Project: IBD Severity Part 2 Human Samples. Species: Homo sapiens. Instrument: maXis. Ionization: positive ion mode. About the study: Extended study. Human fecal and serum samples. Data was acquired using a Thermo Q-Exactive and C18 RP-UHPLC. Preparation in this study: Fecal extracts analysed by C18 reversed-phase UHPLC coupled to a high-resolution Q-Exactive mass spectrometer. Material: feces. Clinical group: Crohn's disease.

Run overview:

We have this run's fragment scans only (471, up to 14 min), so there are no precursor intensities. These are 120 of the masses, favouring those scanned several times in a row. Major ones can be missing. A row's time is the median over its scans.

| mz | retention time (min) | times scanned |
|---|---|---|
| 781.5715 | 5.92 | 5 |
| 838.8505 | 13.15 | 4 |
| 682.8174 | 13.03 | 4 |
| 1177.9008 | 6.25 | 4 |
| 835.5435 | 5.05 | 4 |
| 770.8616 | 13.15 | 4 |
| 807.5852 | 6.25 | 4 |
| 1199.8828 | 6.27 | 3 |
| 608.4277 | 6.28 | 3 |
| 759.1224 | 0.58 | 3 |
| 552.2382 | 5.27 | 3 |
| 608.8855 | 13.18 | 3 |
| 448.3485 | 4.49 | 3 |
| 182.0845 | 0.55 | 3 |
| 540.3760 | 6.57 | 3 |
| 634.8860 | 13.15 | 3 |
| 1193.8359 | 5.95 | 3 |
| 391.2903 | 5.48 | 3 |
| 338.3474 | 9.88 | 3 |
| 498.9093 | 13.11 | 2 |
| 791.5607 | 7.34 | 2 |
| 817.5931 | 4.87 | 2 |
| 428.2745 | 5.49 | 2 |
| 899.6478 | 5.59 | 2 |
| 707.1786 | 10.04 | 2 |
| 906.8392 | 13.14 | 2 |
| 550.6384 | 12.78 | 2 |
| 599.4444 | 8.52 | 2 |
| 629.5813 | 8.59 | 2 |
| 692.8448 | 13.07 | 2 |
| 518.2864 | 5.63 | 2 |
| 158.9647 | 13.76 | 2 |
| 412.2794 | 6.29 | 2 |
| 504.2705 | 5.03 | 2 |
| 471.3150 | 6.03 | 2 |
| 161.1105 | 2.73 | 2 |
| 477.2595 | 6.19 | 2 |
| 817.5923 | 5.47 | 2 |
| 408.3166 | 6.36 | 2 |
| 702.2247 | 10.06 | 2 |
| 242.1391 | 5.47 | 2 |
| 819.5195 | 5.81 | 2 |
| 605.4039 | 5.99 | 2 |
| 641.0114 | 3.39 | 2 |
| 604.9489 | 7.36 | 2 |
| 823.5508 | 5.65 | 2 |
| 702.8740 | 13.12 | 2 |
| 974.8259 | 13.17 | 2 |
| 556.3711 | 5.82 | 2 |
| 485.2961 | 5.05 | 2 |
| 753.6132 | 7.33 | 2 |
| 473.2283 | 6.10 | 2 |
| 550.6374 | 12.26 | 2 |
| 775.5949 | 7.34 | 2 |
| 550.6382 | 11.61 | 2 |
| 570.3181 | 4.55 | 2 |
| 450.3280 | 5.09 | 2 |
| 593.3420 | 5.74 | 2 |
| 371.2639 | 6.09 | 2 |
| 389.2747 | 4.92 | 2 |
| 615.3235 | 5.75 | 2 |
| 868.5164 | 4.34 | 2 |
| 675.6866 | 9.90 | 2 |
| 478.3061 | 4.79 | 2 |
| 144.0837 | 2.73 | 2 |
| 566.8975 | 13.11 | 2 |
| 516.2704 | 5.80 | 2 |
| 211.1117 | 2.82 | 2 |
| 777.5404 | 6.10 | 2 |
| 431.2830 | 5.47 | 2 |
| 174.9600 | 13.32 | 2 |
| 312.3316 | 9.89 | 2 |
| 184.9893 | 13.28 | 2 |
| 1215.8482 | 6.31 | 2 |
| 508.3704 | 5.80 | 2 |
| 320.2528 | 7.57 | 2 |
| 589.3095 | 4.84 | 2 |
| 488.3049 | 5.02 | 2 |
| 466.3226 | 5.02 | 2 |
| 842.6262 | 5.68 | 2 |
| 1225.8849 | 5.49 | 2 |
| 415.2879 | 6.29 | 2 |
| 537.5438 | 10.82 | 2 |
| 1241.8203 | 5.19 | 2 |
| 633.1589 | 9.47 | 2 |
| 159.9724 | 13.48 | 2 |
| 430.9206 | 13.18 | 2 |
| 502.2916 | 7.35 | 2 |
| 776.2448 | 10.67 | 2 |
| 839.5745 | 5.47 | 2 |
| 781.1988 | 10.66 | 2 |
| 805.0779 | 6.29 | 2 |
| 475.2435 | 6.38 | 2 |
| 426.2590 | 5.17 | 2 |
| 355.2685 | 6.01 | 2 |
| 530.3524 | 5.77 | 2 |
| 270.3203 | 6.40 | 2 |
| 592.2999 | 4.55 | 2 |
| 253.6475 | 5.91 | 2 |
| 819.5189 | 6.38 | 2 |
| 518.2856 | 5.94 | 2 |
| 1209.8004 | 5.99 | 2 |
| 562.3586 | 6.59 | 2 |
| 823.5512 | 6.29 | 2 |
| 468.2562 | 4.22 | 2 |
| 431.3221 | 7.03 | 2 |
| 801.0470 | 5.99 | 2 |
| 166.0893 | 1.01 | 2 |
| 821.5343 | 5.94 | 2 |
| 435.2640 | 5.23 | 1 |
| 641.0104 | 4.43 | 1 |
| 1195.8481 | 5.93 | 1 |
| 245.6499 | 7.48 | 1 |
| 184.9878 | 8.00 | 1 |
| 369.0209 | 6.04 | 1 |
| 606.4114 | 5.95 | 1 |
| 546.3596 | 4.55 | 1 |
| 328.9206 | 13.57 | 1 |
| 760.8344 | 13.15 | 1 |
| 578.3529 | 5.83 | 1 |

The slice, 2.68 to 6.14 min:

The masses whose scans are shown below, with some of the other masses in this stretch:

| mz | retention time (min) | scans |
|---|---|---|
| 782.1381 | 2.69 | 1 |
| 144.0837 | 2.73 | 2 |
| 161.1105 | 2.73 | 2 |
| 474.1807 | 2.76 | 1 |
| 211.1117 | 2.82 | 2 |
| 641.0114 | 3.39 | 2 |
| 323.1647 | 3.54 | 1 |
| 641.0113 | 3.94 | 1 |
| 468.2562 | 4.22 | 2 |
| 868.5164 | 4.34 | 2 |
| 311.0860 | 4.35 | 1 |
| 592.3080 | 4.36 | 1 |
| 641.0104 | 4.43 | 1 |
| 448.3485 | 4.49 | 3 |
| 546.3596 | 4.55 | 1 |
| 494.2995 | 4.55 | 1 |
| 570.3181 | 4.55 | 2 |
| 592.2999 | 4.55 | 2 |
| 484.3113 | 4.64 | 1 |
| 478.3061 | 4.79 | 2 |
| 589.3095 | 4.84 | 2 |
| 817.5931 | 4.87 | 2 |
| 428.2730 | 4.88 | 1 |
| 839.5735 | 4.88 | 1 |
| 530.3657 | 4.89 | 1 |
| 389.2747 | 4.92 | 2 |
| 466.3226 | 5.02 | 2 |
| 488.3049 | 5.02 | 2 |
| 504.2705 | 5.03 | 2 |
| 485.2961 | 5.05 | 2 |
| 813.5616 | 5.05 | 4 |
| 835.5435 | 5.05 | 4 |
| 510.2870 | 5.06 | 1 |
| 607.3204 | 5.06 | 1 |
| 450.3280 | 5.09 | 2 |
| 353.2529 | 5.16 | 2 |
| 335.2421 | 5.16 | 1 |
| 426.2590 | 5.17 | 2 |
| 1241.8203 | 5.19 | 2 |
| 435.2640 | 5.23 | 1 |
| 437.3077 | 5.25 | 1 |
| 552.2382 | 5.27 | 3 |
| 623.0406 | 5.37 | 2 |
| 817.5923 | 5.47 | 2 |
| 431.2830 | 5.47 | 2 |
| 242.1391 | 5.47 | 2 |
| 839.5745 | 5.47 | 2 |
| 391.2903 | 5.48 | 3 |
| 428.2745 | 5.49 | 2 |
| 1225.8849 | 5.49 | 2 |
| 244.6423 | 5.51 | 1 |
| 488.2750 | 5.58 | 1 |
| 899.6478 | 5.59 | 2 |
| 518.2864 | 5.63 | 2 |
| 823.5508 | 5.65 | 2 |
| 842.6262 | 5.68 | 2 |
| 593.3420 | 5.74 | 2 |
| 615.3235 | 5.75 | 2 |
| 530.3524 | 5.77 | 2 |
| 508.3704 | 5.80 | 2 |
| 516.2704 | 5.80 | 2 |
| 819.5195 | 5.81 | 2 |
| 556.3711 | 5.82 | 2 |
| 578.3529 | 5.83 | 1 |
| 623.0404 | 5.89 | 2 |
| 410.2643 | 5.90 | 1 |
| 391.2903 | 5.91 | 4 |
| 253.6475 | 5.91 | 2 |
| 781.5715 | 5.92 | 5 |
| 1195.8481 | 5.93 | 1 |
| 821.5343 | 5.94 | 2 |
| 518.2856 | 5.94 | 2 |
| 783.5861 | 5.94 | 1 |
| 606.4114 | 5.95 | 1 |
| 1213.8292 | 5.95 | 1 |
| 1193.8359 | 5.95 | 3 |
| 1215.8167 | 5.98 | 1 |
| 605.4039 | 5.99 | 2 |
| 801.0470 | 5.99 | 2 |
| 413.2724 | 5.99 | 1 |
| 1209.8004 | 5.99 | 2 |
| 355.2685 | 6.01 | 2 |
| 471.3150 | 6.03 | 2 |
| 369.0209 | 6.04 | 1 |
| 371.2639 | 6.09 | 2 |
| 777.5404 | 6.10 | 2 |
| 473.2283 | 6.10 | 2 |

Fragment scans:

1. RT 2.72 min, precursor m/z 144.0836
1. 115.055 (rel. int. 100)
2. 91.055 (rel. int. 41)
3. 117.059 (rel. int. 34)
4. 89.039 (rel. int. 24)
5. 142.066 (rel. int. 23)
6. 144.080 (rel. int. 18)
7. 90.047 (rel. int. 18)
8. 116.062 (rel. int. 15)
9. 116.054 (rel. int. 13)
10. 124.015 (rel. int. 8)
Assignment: Composition C10H10N+; not identified further. Confidence 0.92.
Assigned peaks:
144.080 = C10H10N+ (precursor)
115.055 = C9H7+ loss of CH3N
91.055 = C7H7+ loss of C3H3N
89.039 = C7H5+ loss of C3H5N

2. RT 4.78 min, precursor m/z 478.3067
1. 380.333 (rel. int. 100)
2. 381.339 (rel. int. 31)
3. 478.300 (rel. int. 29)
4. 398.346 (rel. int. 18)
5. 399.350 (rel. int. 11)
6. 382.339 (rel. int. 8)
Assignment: Tentative composition C27H44NO4S+. Confidence 0.63. Class: Steroids and steroid derivatives.
Assigned peaks:
478.300 = C27H44NO4S+ (precursor)
380.333 = C27H42N+ loss of H2O4S

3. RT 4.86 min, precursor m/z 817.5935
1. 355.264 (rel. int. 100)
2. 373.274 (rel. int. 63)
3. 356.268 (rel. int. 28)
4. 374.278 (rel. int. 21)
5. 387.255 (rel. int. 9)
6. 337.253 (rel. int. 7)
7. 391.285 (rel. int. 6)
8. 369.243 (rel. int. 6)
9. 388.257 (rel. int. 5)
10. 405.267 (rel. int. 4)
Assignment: Composition C48H81O10+; not identified further. Confidence 1.00. Class: Steroids and steroid derivatives.
Assigned peaks:
391.285 = C24H39O4+
387.255 = C24H35O4+
373.274 = C24H37O3+
355.264 = C24H35O2+

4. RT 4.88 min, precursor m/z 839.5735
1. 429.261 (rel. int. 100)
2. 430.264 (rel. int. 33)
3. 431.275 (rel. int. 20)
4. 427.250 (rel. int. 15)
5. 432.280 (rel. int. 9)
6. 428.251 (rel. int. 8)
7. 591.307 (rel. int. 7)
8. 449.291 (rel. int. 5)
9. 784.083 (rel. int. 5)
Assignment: Composition C48H80NaO10+; not identified further. This ion alone may not settle the call. Confidence 0.90.
Assigned peaks:
449.291 = C26H41O6+

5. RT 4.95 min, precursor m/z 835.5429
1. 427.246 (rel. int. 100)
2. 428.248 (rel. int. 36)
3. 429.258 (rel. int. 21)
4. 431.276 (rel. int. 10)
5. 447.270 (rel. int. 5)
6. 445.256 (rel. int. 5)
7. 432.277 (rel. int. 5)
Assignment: Composition C48H76NaO10+; not identified further. Confidence 0.95. Class: Steroids and steroid derivatives.
Structure candidates for C24H38O5 [2M+Na]+, most likely first:
3-Dehydrocholic acid, CC(CCC(=O)O)C1CCC2C3C(O)CC4CC(=O)CCC4(C)C3CC(O)C12C, p=22%
other, p=78%

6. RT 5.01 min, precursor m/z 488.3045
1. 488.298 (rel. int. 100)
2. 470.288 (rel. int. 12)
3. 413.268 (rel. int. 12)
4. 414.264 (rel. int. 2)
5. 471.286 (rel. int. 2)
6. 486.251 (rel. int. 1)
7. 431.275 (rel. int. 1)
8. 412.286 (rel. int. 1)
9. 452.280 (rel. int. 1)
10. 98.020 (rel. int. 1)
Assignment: [M+Na]+ of C26H43NO6; probably glycocholic acid, CC(CCC(=O)NCC(=O)O)C1CCC2C3C(O)CC4CC(O)CCC4(C)C3CC(O)C12C or a near isomer. Confidence 0.78.
Structure candidates for C26H43NO6 [M+Na]+, most likely first:
glycocholic acid, CC(CCC(=O)NCC(=O)O)C1CCC2C3C(O)CC4CC(O)CCC4(C)C3CC(O)C12C, p=37%
CC(CCC(=O)NCC(=O)O)C1CCC2C3CC(O)C4CC(O)CCC4(C)C3CC(O)C12C, p=11%
CC(CCC(=O)NCC(=O)O)C1CCC2C3(O)CCC4CC(O)CCC4(C)C3CC(O)C12C, p=5%
other, p=47%
Assigned peaks:
488.298 = C26H43NNaO6+ (precursor)
470.288 = C26H41NNaO5+ loss of H2O
412.286 = C26H38NO3+
98.020 = C2H5NNaO2+

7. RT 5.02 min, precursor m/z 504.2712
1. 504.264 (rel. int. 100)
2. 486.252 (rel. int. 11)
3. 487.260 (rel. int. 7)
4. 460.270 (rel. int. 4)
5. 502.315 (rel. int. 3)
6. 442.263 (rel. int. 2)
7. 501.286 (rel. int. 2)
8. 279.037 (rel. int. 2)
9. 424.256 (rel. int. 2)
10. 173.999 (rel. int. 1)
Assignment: Tentative composition C26H43KNO6+. This ion alone may not settle the call.

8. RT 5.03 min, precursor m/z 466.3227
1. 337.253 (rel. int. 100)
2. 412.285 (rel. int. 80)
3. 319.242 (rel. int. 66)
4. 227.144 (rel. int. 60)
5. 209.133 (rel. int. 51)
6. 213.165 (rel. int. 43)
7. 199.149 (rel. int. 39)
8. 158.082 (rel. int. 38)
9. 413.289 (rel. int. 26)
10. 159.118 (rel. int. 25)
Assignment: Elutes with scan 6, and together they fit one molecule, C26H43NO6, as [M+Na]+ there and [M+H]+ here. [M+H]+ of C26H43NO6, probably glycocholic acid, CC(CCC(=O)NCC(=O)O)C1CCC2C3C(O)CC4CC(O)CCC4(C)C3CC(O)C12C. Confidence 0.89.
Structure candidates for C26H43NO6 [M+H]+, most likely first:
glycocholic acid, CC(CCC(=O)NCC(=O)O)C1CCC2C3C(O)CC4CC(O)CCC4(C)C3CC(O)C12C, p=89%
other, p=11%
Assigned peaks:
412.285 = C26H38NO3+ loss of 3 H2O
319.242 = C24H31+
227.144 = C16H19O+
213.165 = C16H21+
209.133 = C16H17+
199.149 = C15H19+
159.118 = C12H15+
158.082 = C7H12NO3+ (piece *C(C)CCC(=O)NCC(=O)O)

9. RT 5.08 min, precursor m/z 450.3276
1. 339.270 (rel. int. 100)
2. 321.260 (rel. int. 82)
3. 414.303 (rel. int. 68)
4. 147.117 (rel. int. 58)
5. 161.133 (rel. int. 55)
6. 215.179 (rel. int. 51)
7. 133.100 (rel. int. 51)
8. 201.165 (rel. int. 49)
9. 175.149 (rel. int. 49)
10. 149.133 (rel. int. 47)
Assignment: [M+H]+ of C26H43NO5; probably glycodeoxycholic acid, CC(CCC(=O)NCC(=O)O)C1CCC2C3CCC4CC(O)CCC4(C)C3CC(O)C12C or a near isomer. Confidence 0.73.
Structure candidates for C26H43NO5 [M+H]+, most likely first:
glycodeoxycholic acid, CC(CCC(=O)NCC(=O)O)C1CCC2C3CCC4CC(O)CCC4(C)C3CC(O)C12C, p=28%
other, p=72%
Assigned peaks:
339.270 = C24H35O+
321.260 = C17H37O5+
215.179 = C16H23+
201.165 = C15H21+
175.149 = C13H19+
161.133 = C12H17+
149.133 = C11H17+
147.117 = C11H15+
133.100 = C10H13+

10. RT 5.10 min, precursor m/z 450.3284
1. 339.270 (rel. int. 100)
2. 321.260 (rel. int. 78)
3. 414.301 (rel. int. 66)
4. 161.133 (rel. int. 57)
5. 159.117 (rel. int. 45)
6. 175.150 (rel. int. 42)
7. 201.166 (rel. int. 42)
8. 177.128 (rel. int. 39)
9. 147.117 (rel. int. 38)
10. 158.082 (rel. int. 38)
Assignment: [M+H]+ of C26H43NO5, probably Glycoursodeoxycholic acid, CC(CCC(=O)NCC(=O)O)C1CCC2C3C(O)CC4CC(O)CCC4(C)C3CCC12C. Confidence 0.81.
Structure candidates for C26H43NO5 [M+H]+, most likely first:
Glycoursodeoxycholic acid, CC(CCC(=O)NCC(=O)O)C1CCC2C3C(O)CC4CC(O)CCC4(C)C3CCC12C, p=81%
glycodeoxycholic acid, CC(CCC(=O)NCC(=O)O)C1CCC2C3CCC4CC(O)CCC4(C)C3CC(O)C12C, p=3%
other, p=16%
Assigned peaks:
414.301 = C26H40NO3+ loss of 2 H2O
339.270 = C24H35O+
321.260 = C17H37O5+
177.128 = C12H17O+
161.133 = C12H17+
159.117 = C12H15+
158.082 = C7H12NO3+ (piece *C(C)CCC(=O)NCC(=O)O)
147.117 = C11H15+

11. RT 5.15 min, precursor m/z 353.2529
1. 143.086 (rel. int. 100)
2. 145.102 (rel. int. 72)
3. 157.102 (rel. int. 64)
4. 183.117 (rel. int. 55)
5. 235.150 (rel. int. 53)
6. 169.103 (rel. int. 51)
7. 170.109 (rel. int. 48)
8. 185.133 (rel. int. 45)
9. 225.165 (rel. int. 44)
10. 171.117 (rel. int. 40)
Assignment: Composition C24H33O2+; not identified further. This scan alone may not settle the call. Confidence 0.97.
Assigned peaks:
225.165 = C17H21+
185.133 = C14H17+
183.117 = C14H15+
171.117 = C13H15+
157.102 = C12H13+
145.102 = C11H13+
143.086 = C11H11+

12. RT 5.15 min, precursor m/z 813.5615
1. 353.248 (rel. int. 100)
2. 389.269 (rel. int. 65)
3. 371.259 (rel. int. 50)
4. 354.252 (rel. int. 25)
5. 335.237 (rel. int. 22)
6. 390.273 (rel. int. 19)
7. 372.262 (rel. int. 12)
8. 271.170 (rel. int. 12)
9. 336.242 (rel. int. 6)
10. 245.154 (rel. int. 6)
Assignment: Composition C48H77O10+; not identified further. Confidence 1.00.
Assigned peaks:
389.269 = C24H37O4+
371.259 = C24H35O3+
271.170 = C18H23O2+
245.154 = C16H21O2+

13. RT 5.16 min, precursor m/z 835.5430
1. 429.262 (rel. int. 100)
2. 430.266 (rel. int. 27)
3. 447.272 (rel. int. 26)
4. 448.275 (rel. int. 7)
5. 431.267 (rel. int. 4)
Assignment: Composition C48H76NaO10+; not identified further. Confidence 0.97.

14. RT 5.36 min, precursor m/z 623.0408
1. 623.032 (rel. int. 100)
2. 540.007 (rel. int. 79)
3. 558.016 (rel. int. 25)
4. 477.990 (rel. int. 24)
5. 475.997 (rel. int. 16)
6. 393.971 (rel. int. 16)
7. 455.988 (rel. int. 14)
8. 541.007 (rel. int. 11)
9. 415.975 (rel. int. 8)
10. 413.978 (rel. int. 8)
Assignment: Reads as inorganic or metal-containing ion. This scan alone may not settle the call. Confidence 0.78.

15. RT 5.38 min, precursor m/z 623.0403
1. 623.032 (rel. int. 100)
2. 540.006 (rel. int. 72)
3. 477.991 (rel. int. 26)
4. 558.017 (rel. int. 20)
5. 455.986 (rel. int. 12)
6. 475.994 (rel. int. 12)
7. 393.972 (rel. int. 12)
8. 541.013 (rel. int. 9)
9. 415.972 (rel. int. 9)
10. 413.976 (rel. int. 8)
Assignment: Reads as inorganic or metal-containing ion. This scan alone may not settle the call. Confidence 0.77.

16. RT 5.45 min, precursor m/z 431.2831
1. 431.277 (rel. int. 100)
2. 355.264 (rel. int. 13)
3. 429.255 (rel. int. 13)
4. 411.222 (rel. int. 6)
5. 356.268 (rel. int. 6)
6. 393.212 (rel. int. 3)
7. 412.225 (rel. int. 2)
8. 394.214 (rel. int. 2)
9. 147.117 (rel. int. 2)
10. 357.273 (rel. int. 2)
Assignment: Tentative composition C24H40NaO5+. This ion alone may not settle the call.

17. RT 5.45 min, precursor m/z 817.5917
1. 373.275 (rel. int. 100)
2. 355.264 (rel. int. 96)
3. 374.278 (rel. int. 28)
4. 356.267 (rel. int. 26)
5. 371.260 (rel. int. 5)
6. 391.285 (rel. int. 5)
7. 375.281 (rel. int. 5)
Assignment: Composition C48H81O10+; not identified further. Confidence 1.00. Class: Steroids and steroid derivatives.
Assigned peaks:
391.285 = C24H39O4+
373.275 = C24H37O3+
371.260 = C24H35O3+
355.264 = C24H35O2+

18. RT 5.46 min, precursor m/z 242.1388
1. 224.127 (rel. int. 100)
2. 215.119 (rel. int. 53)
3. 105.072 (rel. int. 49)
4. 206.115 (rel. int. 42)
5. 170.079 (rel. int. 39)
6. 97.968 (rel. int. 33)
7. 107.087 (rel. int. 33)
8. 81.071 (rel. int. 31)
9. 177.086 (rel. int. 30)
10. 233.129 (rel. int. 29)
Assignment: Tentative composition C12H20NO4+. Much of the strong signal is not assigned to this ion.

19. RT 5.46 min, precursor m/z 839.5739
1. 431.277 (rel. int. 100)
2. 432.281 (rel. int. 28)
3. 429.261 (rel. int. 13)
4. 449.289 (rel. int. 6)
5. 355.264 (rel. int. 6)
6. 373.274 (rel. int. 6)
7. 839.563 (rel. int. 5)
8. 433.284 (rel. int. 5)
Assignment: Composition C48H80NaO10+; not identified further. Confidence 1.00.
Assigned peaks:
839.563 = C48H80NaO10+ (precursor)
373.274 = C24H37O3+
355.264 = C24H35O2+

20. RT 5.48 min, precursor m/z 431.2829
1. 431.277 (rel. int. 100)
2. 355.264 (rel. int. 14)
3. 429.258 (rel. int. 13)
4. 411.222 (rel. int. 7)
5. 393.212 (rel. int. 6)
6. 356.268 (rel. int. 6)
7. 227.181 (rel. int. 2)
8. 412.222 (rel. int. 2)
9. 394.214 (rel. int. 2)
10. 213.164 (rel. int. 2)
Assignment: Tentative composition C24H40NaO5+. This ion alone may not settle the call.

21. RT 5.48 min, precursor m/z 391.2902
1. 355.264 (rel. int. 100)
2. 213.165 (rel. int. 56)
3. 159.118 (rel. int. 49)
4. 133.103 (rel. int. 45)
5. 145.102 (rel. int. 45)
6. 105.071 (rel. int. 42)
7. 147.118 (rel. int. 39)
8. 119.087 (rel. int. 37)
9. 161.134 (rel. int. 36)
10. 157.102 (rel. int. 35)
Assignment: Tentative composition C24H39O4+. This scan alone may not settle the call. Confidence 0.81.
Structure candidates, most likely first:
CC(CCC(=O)O)C1CCC2C3CC(=O)C4CC(O)CCC4(C)C3CCC12C as [M+H]+, p=11%
3beta,7beta-Dihydroxychol-5-en-24-oic Acid, CC(CCC(=O)O)C1CCC2C3C(O)C=C4CC(O)CCC4(C)C3CCC12C as [M+H]+, p=4%
Muricholic acid, CC(CCC(=O)O)C1CCC2C3C(O)C(O)C4CC(O)CCC4(C)C3CCC12C as [M+H-H2O]+, p=3%
12alpha-hydroxy-3-oxo-5beta-cholan-24-oate, CC(CCC(=O)O)C1CCC2C3CCC4CC(=O)CCC4(C)C3CC(O)C12C as [M+H]+, p=3%
other, p=79%
Assigned peaks:
355.264 = C24H35O2+ loss of 2 H2O
157.102 = C12H13+
145.102 = C11H13+
105.071 = C8H9+

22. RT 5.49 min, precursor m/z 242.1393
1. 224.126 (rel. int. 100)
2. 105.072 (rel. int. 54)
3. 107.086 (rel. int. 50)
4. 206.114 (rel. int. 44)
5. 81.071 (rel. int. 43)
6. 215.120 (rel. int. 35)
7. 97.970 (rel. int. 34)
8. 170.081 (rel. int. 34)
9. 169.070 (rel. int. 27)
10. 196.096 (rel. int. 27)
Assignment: Tentative composition C12H20NO4+. Much of the strong signal is not assigned to this ion.

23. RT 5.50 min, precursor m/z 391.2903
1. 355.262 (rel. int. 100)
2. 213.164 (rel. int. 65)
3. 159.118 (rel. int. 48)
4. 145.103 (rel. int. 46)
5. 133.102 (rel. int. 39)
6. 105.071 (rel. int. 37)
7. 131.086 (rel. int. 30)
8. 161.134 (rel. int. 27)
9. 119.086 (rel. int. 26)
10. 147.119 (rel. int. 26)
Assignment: Tentative composition C24H39O4+. This scan alone may not settle the call. Confidence 0.78.
Structure candidates, most likely first:
CC(CCC(=O)O)C1CCC2C3CC(=O)C4CC(O)CCC4(C)C3CCC12C as [M+H]+, p=11%
3beta,7beta-Dihydroxychol-5-en-24-oic Acid, CC(CCC(=O)O)C1CCC2C3C(O)C=C4CC(O)CCC4(C)C3CCC12C as [M+H]+, p=4%
Muricholic acid, CC(CCC(=O)O)C1CCC2C3C(O)C(O)C4CC(O)CCC4(C)C3CCC12C as [M+H-H2O]+, p=3%
12alpha-hydroxy-3-oxo-5beta-cholan-24-oate, CC(CCC(=O)O)C1CCC2C3CCC4CC(=O)CCC4(C)C3CC(O)C12C as [M+H]+, p=3%
other, p=79%
Assigned peaks:
355.262 = C24H35O2+ loss of 2 H2O
213.164 = C16H21+
131.086 = C10H11+
119.086 = C9H11+
105.071 = C8H9+

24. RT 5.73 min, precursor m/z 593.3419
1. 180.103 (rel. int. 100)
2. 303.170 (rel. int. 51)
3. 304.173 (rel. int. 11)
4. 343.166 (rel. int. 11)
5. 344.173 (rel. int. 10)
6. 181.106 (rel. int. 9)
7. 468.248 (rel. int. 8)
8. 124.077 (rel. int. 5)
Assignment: Tentative composition C33H45N4O6+. This scan alone may not settle the call. Confidence 0.74.
Structure candidates for C33H44N4O6 [M+H]+, most likely first:
Urobilinogen, CCC1=C(C)C(Cc2[nH]c(Cc3[nH]c(CC4NC(=O)C(C)=C4CC)c(C)c3CCC(=O)O)c(CCC(=O)O)c2C)NC1=O, p=39%
CCC1=C(C)C(Cc2[nH]c(Cc3[nH]c(CC4NC(=O)C(CC)=C4C)c(C)c3CCC(=O)O)c(CCC(=O)O)c2C)NC1=O, p=4%
other, p=57%
Assigned peaks:
344.173 = C22H22N3O+
180.103 = C10H14NO2+
124.077 = C7H10NO+

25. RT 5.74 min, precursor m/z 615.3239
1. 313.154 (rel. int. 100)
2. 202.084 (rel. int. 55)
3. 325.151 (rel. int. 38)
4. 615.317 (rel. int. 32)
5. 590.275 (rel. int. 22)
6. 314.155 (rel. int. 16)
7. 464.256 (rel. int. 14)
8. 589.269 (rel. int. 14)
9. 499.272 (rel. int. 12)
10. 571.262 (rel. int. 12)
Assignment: Tentatively Urobilinogen, CCC1=C(C)C(Cc2[nH]c(Cc3[nH]c(CC4NC(=O)C(C)=C4CC)c(C)c3CCC(=O)O)c(CCC(=O)O)c2C)NC1=O (C33H44N4O6, [M+Na]+). Confidence 0.65. Class: Tetrapyrroles and derivatives. This scan alone may not settle the call.
Structure candidates for C33H44N4O6 [M+Na]+, most likely first:
Urobilinogen, CCC1=C(C)C(Cc2[nH]c(Cc3[nH]c(CC4NC(=O)C(C)=C4CC)c(C)c3CCC(=O)O)c(CCC(=O)O)c2C)NC1=O, p=65%
CCC1=C(C)C(Cc2[nH]c(Cc3[nH]c(CC4NC(=O)C(CC)=C4C)c(C)c3CCC(=O)O)c(CCC(=O)O)c2C)NC1=O, p=6%
other, p=29%

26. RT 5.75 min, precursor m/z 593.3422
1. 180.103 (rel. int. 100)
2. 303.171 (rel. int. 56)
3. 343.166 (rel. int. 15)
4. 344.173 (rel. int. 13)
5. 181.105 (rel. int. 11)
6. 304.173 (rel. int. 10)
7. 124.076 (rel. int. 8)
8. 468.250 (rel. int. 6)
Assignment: Comes out with scan 25, and together they fit one molecule, C33H44N4O6, as [M+Na]+ there and [M+H]+ here. The ion is then C33H45N4O6+.
Structure candidates for C33H44N4O6 [M+H]+, most likely first:
Urobilinogen, CCC1=C(C)C(Cc2[nH]c(Cc3[nH]c(CC4NC(=O)C(C)=C4CC)c(C)c3CCC(=O)O)c(CCC(=O)O)c2C)NC1=O, p=34%
CCC1=C(C)C(Cc2[nH]c(Cc3[nH]c(CC4NC(=O)C(CC)=C4C)c(C)c3CCC(=O)O)c(CCC(=O)O)c2C)NC1=O, p=3%
other, p=63%
Assigned peaks:
344.173 = C22H22N3O+
180.103 = C10H14NO2+
124.076 = C7H10NO+

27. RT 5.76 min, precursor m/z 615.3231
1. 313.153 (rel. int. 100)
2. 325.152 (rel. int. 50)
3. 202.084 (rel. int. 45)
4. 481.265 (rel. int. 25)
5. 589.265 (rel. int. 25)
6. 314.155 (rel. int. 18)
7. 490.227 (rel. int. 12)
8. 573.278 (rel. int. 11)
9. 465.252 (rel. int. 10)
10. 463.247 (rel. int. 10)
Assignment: Tentatively Urobilinogen, CCC1=C(C)C(Cc2[nH]c(Cc3[nH]c(CC4NC(=O)C(C)=C4CC)c(C)c3CCC(=O)O)c(CCC(=O)O)c2C)NC1=O (C33H44N4O6, [M+Na]+). This scan alone may not settle the call. Confidence 0.65.
Structure candidates for C33H44N4O6 [M+Na]+, most likely first:
Urobilinogen, CCC1=C(C)C(Cc2[nH]c(Cc3[nH]c(CC4NC(=O)C(C)=C4CC)c(C)c3CCC(=O)O)c(CCC(=O)O)c2C)NC1=O, p=65%
CCC1=C(C)C(Cc2[nH]c(Cc3[nH]c(CC4NC(=O)C(CC)=C4C)c(C)c3CCC(=O)O)c(CCC(=O)O)c2C)NC1=O, p=6%
other, p=29%

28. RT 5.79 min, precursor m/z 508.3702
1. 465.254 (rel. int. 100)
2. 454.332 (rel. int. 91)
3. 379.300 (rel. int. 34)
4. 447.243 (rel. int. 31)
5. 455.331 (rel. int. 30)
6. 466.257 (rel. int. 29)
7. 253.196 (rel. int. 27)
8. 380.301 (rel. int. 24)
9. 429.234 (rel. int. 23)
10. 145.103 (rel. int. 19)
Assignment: Composition C29H50NO6+; not identified further. This scan alone may not settle the call.

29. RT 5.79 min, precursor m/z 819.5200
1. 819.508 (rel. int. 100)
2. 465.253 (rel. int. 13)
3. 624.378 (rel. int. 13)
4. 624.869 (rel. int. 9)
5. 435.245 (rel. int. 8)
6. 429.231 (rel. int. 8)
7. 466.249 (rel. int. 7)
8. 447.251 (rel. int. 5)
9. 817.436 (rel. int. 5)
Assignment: Tentative composition C48H76KO8+. This ion alone may not settle the call.

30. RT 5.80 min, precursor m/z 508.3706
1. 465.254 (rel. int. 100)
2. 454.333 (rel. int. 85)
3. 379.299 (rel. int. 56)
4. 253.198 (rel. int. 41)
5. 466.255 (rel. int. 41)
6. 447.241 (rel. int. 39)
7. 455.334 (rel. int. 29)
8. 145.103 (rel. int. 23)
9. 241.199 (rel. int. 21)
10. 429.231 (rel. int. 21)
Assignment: Ion C29H50NO6+, likely [M+H]+ of C29H49NO6; structure open. Much of the strong signal is not assigned to this ion.

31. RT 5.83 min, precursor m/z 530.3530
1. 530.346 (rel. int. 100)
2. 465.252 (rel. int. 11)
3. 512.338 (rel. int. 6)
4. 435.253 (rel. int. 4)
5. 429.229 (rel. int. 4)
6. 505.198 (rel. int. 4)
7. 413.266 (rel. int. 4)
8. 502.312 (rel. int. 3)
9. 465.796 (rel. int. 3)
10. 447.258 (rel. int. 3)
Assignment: Elutes with scan 30, and the two masses fit one molecule, C29H49NO6, as [M+H]+ there and [M+Na]+ here. That would make the ion C29H49NNaO6+.

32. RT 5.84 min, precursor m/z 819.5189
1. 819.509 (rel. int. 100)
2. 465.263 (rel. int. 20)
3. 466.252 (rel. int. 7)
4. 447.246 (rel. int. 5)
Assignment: Tentative composition C48H76KO8+. This ion alone may not settle the call. Confidence 0.82.

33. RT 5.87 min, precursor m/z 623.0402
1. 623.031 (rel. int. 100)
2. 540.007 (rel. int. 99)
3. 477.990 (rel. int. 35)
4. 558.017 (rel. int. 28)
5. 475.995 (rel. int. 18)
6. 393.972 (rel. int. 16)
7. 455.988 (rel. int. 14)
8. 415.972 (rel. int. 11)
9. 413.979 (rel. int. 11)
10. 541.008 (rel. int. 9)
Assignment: Reads as inorganic or metal-containing ion. This scan alone may not settle the call. Confidence 0.76.

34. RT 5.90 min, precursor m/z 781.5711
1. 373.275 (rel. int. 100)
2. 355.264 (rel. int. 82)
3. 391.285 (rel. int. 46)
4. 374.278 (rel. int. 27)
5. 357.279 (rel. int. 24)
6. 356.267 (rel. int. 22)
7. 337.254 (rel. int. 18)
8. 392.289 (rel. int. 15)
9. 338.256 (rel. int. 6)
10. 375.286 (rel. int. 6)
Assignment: Composition C48H77O8+; not identified further. Confidence 1.00. Class: Steroids and steroid derivatives.
Assigned peaks:
391.285 = C24H39O4+
375.286 = C24H39O3+
373.275 = C24H37O3+
357.279 = C24H37O2+
355.264 = C24H35O2+

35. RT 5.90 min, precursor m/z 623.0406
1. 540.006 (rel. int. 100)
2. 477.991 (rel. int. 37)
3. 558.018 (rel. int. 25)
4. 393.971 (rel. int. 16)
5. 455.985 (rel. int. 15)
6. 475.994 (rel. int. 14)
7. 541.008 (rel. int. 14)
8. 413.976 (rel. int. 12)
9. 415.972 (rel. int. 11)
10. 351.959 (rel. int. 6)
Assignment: Reads as inorganic or metal-containing ion. This scan alone may not settle the call. Confidence 0.76.

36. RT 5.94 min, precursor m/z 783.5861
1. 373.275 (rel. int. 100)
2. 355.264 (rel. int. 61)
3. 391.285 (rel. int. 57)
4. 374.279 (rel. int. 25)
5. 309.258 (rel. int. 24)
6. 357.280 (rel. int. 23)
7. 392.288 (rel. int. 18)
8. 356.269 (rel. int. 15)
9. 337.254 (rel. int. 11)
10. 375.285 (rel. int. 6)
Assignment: Tentative composition C48H79O8+. This scan alone may not settle the call. Confidence 0.64.
Structure candidates for C48H78O8 [M+H]+, most likely first:
CC(CCC(=O)O)C1CCC2C3C(O)CC4CC(OC(=O)CCC(C)C5CCC6C7C(O)CC8CC(O)CCC8(C)C7CC(O)C56C)CCC4(C)C3CCC12C, p=20%
CC(CCC(=O)OC1CCC2(C)C(C1)CC(O)C1C2CC(O)C2(C)C(C(C)CCC(=O)O)CCC12)C1CCC2C3CCC4CC(O)CCC4(C)C3CC(O)C12C, p=5%
CC(CCC(=O)OC1CCC2(C)C(C1)CC(O)C1C2CC(O)C2(C)C(C(C)CCC(=O)O)CCC12)C1CCC2C3C(O)CC4CC(O)CCC4(C)C3CCC12C, p=4%
other, p=71%
Assigned peaks:
391.285 = C24H39O4+
373.275 = C24H37O3+
357.280 = C24H37O2+
355.264 = C24H35O2+
309.258 = C23H33+

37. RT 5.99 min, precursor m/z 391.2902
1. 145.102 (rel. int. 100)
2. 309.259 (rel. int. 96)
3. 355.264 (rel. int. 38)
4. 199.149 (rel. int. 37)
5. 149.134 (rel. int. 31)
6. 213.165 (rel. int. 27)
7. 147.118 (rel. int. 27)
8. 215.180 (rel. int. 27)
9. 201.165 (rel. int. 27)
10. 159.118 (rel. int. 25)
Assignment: [M+H]+ of C24H38O4; probably 12-Ketolithocholic acid, CC(CCC(=O)O)C1CCC2C3CCC4CC(O)CCC4(C)C3CC(=O)C12C or a near isomer. This scan alone may not settle the call. Confidence 0.74.
Structure candidates for C24H38O4 [M+H]+, most likely first:
12-Ketolithocholic acid, CC(CCC(=O)O)C1CCC2C3CCC4CC(O)CCC4(C)C3CC(=O)C12C, p=45%
CC(CC(O)C(=O)O)C1CCC2C3CCC4CCCCC4(C)C3CC(=O)C12C, p=4%
7beta-Hydroxy-12-oxo-5beta-cholan-24-oic Acid, CC(CCC(=O)O)C1CCC2C3C(O)CC4CCCCC4(C)C3CC(=O)C12C, p=4%
other, p=47%
Assigned peaks:
355.264 = C24H35O2+ loss of 2 H2O
309.259 = C23H33+
215.180 = C16H23+
213.165 = C16H21+
201.165 = C15H21+
199.149 = C15H19+
159.118 = C12H15+
149.134 = C11H17+
147.118 = C11H15+
145.102 = C11H13+

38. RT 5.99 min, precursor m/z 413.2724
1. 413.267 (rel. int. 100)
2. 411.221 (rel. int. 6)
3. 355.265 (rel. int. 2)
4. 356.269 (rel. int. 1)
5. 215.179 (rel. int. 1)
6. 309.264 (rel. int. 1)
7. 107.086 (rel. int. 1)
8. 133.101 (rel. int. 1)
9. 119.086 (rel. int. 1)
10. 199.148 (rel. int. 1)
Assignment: Composition C24H38NaO4+; not identified further. This ion alone may not settle the call.

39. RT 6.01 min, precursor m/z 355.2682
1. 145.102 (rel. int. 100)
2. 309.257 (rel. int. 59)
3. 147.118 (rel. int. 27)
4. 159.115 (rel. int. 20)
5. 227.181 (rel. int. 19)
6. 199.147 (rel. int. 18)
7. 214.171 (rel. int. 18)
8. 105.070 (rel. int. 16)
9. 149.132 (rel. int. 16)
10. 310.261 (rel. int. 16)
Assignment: Tentatively 12-Ketolithocholic acid, CC(CCC(=O)O)C1CCC2C3CCC4CC(O)CCC4(C)C3CC(=O)C12C (C24H38O4, [M+H-2H2O]+). Confidence 0.68. Class: Steroids and steroid derivatives.
Structure candidates for C24H38O4 [M+H-2H2O]+, most likely first:
12-Ketolithocholic acid, CC(CCC(=O)O)C1CCC2C3CCC4CC(O)CCC4(C)C3CC(=O)C12C, p=68%
other, p=32%
Assigned peaks:
309.257 = C23H33+ loss of CH2O2
227.181 = C17H23+
199.147 = C15H19+
159.115 = C12H15+
149.132 = C11H17+
147.118 = C11H15+
145.102 = C11H13+
105.070 = C8H9+

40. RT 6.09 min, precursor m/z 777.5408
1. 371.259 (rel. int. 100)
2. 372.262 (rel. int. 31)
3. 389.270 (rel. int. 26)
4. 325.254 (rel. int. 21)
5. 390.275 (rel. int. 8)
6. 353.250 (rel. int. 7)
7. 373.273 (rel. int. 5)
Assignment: Tentative composition C48H73O8+. This ion alone may not settle the call. Confidence 0.56.
Assigned peaks:
389.270 = C24H37O4+
373.273 = C24H37O3+
371.259 = C24H35O3+
325.254 = C23H33O+

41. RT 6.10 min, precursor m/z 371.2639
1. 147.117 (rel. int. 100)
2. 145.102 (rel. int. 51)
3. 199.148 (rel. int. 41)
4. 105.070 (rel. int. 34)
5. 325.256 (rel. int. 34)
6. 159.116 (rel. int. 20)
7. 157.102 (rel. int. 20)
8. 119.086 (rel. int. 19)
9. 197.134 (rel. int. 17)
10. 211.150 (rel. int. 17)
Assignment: Composition C24H35O3+; not identified further. Confidence 1.00.
Structure candidates for C24H34O3 [M+H]+, most likely first:
CC(CCC(=O)O)C1CCC2C3C=CC4C=CCCC4(C)C3CC(=O)C12C (in silico), p=10%
3-Oxo-5beta-chola-8(14),11-dien-24-oic Acid, CC(CCC(=O)O)C1CCC2=C3CCC4CC(=O)CCC4(C)C3C=CC21C, p=4%
other, p=86%
Assigned peaks:
199.148 = C15H19+
159.116 = C12H15+
147.117 = C11H15+
145.102 = C11H13+
119.086 = C9H11+
105.070 = C8H9+

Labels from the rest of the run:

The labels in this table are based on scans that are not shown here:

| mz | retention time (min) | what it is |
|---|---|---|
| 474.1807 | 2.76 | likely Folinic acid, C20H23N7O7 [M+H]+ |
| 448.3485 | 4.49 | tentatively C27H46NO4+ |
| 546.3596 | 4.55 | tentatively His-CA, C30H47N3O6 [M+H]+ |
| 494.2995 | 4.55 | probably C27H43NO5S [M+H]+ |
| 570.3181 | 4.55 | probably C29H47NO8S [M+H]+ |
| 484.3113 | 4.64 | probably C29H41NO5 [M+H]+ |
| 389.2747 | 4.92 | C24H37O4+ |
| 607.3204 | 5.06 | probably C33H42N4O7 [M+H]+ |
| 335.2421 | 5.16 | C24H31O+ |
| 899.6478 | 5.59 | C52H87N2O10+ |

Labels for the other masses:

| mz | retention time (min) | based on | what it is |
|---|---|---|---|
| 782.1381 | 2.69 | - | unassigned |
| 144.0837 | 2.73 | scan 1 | C10H10N+ |
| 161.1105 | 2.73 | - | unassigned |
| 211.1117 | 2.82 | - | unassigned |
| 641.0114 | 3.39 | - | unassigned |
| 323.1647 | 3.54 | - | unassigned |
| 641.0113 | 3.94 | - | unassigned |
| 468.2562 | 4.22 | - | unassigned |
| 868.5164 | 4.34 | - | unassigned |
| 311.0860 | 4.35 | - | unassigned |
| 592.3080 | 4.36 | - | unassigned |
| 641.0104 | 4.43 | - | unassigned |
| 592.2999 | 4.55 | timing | probably [M+Na]+ of the molecule that gives 570.3181 (C29H47NO8S) |
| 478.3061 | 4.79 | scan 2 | tentatively C27H44NO4S+ |
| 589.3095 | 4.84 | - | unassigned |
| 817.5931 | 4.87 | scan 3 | C48H81O10+ |
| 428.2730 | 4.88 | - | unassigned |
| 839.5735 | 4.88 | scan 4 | probably C48H80NaO10+ |
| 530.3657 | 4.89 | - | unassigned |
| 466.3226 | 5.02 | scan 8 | likely glycocholic acid, C26H43NO6 [M+H]+ |
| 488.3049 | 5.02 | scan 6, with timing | probably [M+Na]+ of the molecule that gives 466.3226 (likely glycocholic acid) |
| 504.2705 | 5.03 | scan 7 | tentatively C26H43KNO6+ |
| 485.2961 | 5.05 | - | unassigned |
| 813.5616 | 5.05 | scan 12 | C48H77O10+ |
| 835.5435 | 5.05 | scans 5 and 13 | C48H76NaO10+ |
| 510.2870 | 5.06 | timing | probably [M+2Na-H]+ of the molecule that gives 466.3226 (likely glycocholic acid) |
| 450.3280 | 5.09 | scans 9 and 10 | likely glycodeoxycholic acid or an isomer, C26H43NO5 [M+H]+ |
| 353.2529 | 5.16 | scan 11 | probably C24H33O2+ |
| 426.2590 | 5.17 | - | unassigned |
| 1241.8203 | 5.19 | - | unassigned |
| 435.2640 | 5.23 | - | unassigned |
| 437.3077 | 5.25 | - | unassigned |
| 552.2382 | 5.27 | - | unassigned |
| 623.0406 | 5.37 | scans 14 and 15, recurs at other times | probably an inorganic or metal-containing ion (perhaps background, or a peak's tail) |
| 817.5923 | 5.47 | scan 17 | C48H81O10+ |
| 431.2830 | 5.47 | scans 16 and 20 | tentatively C24H40NaO5+ |
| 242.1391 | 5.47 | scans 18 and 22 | tentatively C12H20NO4+ (the spectrum may be mixed) |
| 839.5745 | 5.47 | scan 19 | C48H80NaO10+ |
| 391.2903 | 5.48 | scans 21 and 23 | tentatively C24H39O4+ |
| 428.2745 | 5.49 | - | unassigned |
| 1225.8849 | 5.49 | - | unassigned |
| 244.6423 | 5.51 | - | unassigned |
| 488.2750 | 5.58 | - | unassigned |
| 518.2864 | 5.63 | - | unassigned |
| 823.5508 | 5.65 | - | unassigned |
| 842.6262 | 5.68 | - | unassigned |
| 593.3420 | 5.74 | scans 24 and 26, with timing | probably [M+H]+ of the molecule that gives 615.3235 (tentatively Urobilinogen) |
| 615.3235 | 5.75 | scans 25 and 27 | tentatively Urobilinogen, C33H44N4O6 [M+Na]+ |
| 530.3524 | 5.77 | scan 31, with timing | probably [M+Na]+ of the molecule that gives 508.3704 (C29H49NO6) |
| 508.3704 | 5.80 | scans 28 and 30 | probably C29H49NO6 [M+H]+ (the spectrum may be mixed) |
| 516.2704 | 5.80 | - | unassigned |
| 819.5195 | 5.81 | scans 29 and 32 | tentatively C48H76KO8+ |
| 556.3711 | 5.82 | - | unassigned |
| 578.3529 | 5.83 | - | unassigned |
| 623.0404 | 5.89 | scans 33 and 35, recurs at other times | probably an inorganic or metal-containing ion (perhaps background, or a peak's tail) |
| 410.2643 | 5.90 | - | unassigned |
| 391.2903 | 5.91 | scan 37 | likely 12-Ketolithocholic acid or an isomer, C24H38O4 [M+H]+ |
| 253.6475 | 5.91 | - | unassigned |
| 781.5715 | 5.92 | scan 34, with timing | probably [2M+H]+ of the molecule that gives 391.2903 (likely 12-Ketolithocholic acid or an isomer) |
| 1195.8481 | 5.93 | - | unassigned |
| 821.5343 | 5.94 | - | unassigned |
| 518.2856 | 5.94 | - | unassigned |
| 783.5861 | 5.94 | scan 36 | tentatively C48H79O8+ |
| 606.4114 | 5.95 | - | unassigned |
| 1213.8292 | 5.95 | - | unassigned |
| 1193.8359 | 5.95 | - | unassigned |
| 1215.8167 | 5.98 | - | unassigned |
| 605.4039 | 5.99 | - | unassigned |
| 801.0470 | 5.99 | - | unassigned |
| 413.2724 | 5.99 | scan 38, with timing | probably [M+Na]+ of the molecule that gives 355.2685 (tentatively 12-Ketolithocholic acid) |
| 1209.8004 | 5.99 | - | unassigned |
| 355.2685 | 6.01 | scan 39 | tentatively 12-Ketolithocholic acid, C24H38O4 [M+H-2H2O]+ |
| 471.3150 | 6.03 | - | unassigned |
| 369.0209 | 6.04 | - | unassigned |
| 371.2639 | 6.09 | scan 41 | C24H35O3+ |
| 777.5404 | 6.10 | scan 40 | tentatively C48H73O8+ |
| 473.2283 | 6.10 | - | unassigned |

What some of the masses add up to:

- At 4.55 min, 2 masses probably come from one molecule, C29H47NO8S: 570.3181 [M+H]+ and 592.2999 [M+Na]+.
- At 5.02 min, 3 masses probably come from one molecule, likely glycocholic acid (C26H43NO6): 466.3226 [M+H]+, 488.3049 [M+Na]+ and 510.2870 [M+2Na-H]+.
- At 5.75 min, 2 masses probably come from one molecule, tentatively Urobilinogen (C33H44N4O6): 615.3235 [M+Na]+ and 593.3420 [M+H]+.
- At 5.80 min, 2 masses probably come from one molecule, C29H49NO6: 508.3704 [M+H]+ and 530.3524 [M+Na]+.
- At 5.91 min, 2 masses probably come from one molecule, likely 12-Ketolithocholic acid or an isomer (C24H38O4): 391.2903 [M+H]+ and 781.5715 [2M+H]+.
- At 6.01 min, 2 masses probably come from one molecule, tentatively 12-Ketolithocholic acid (C24H38O4): 355.2685 [M+H-2H2O]+ and 413.2724 [M+Na]+.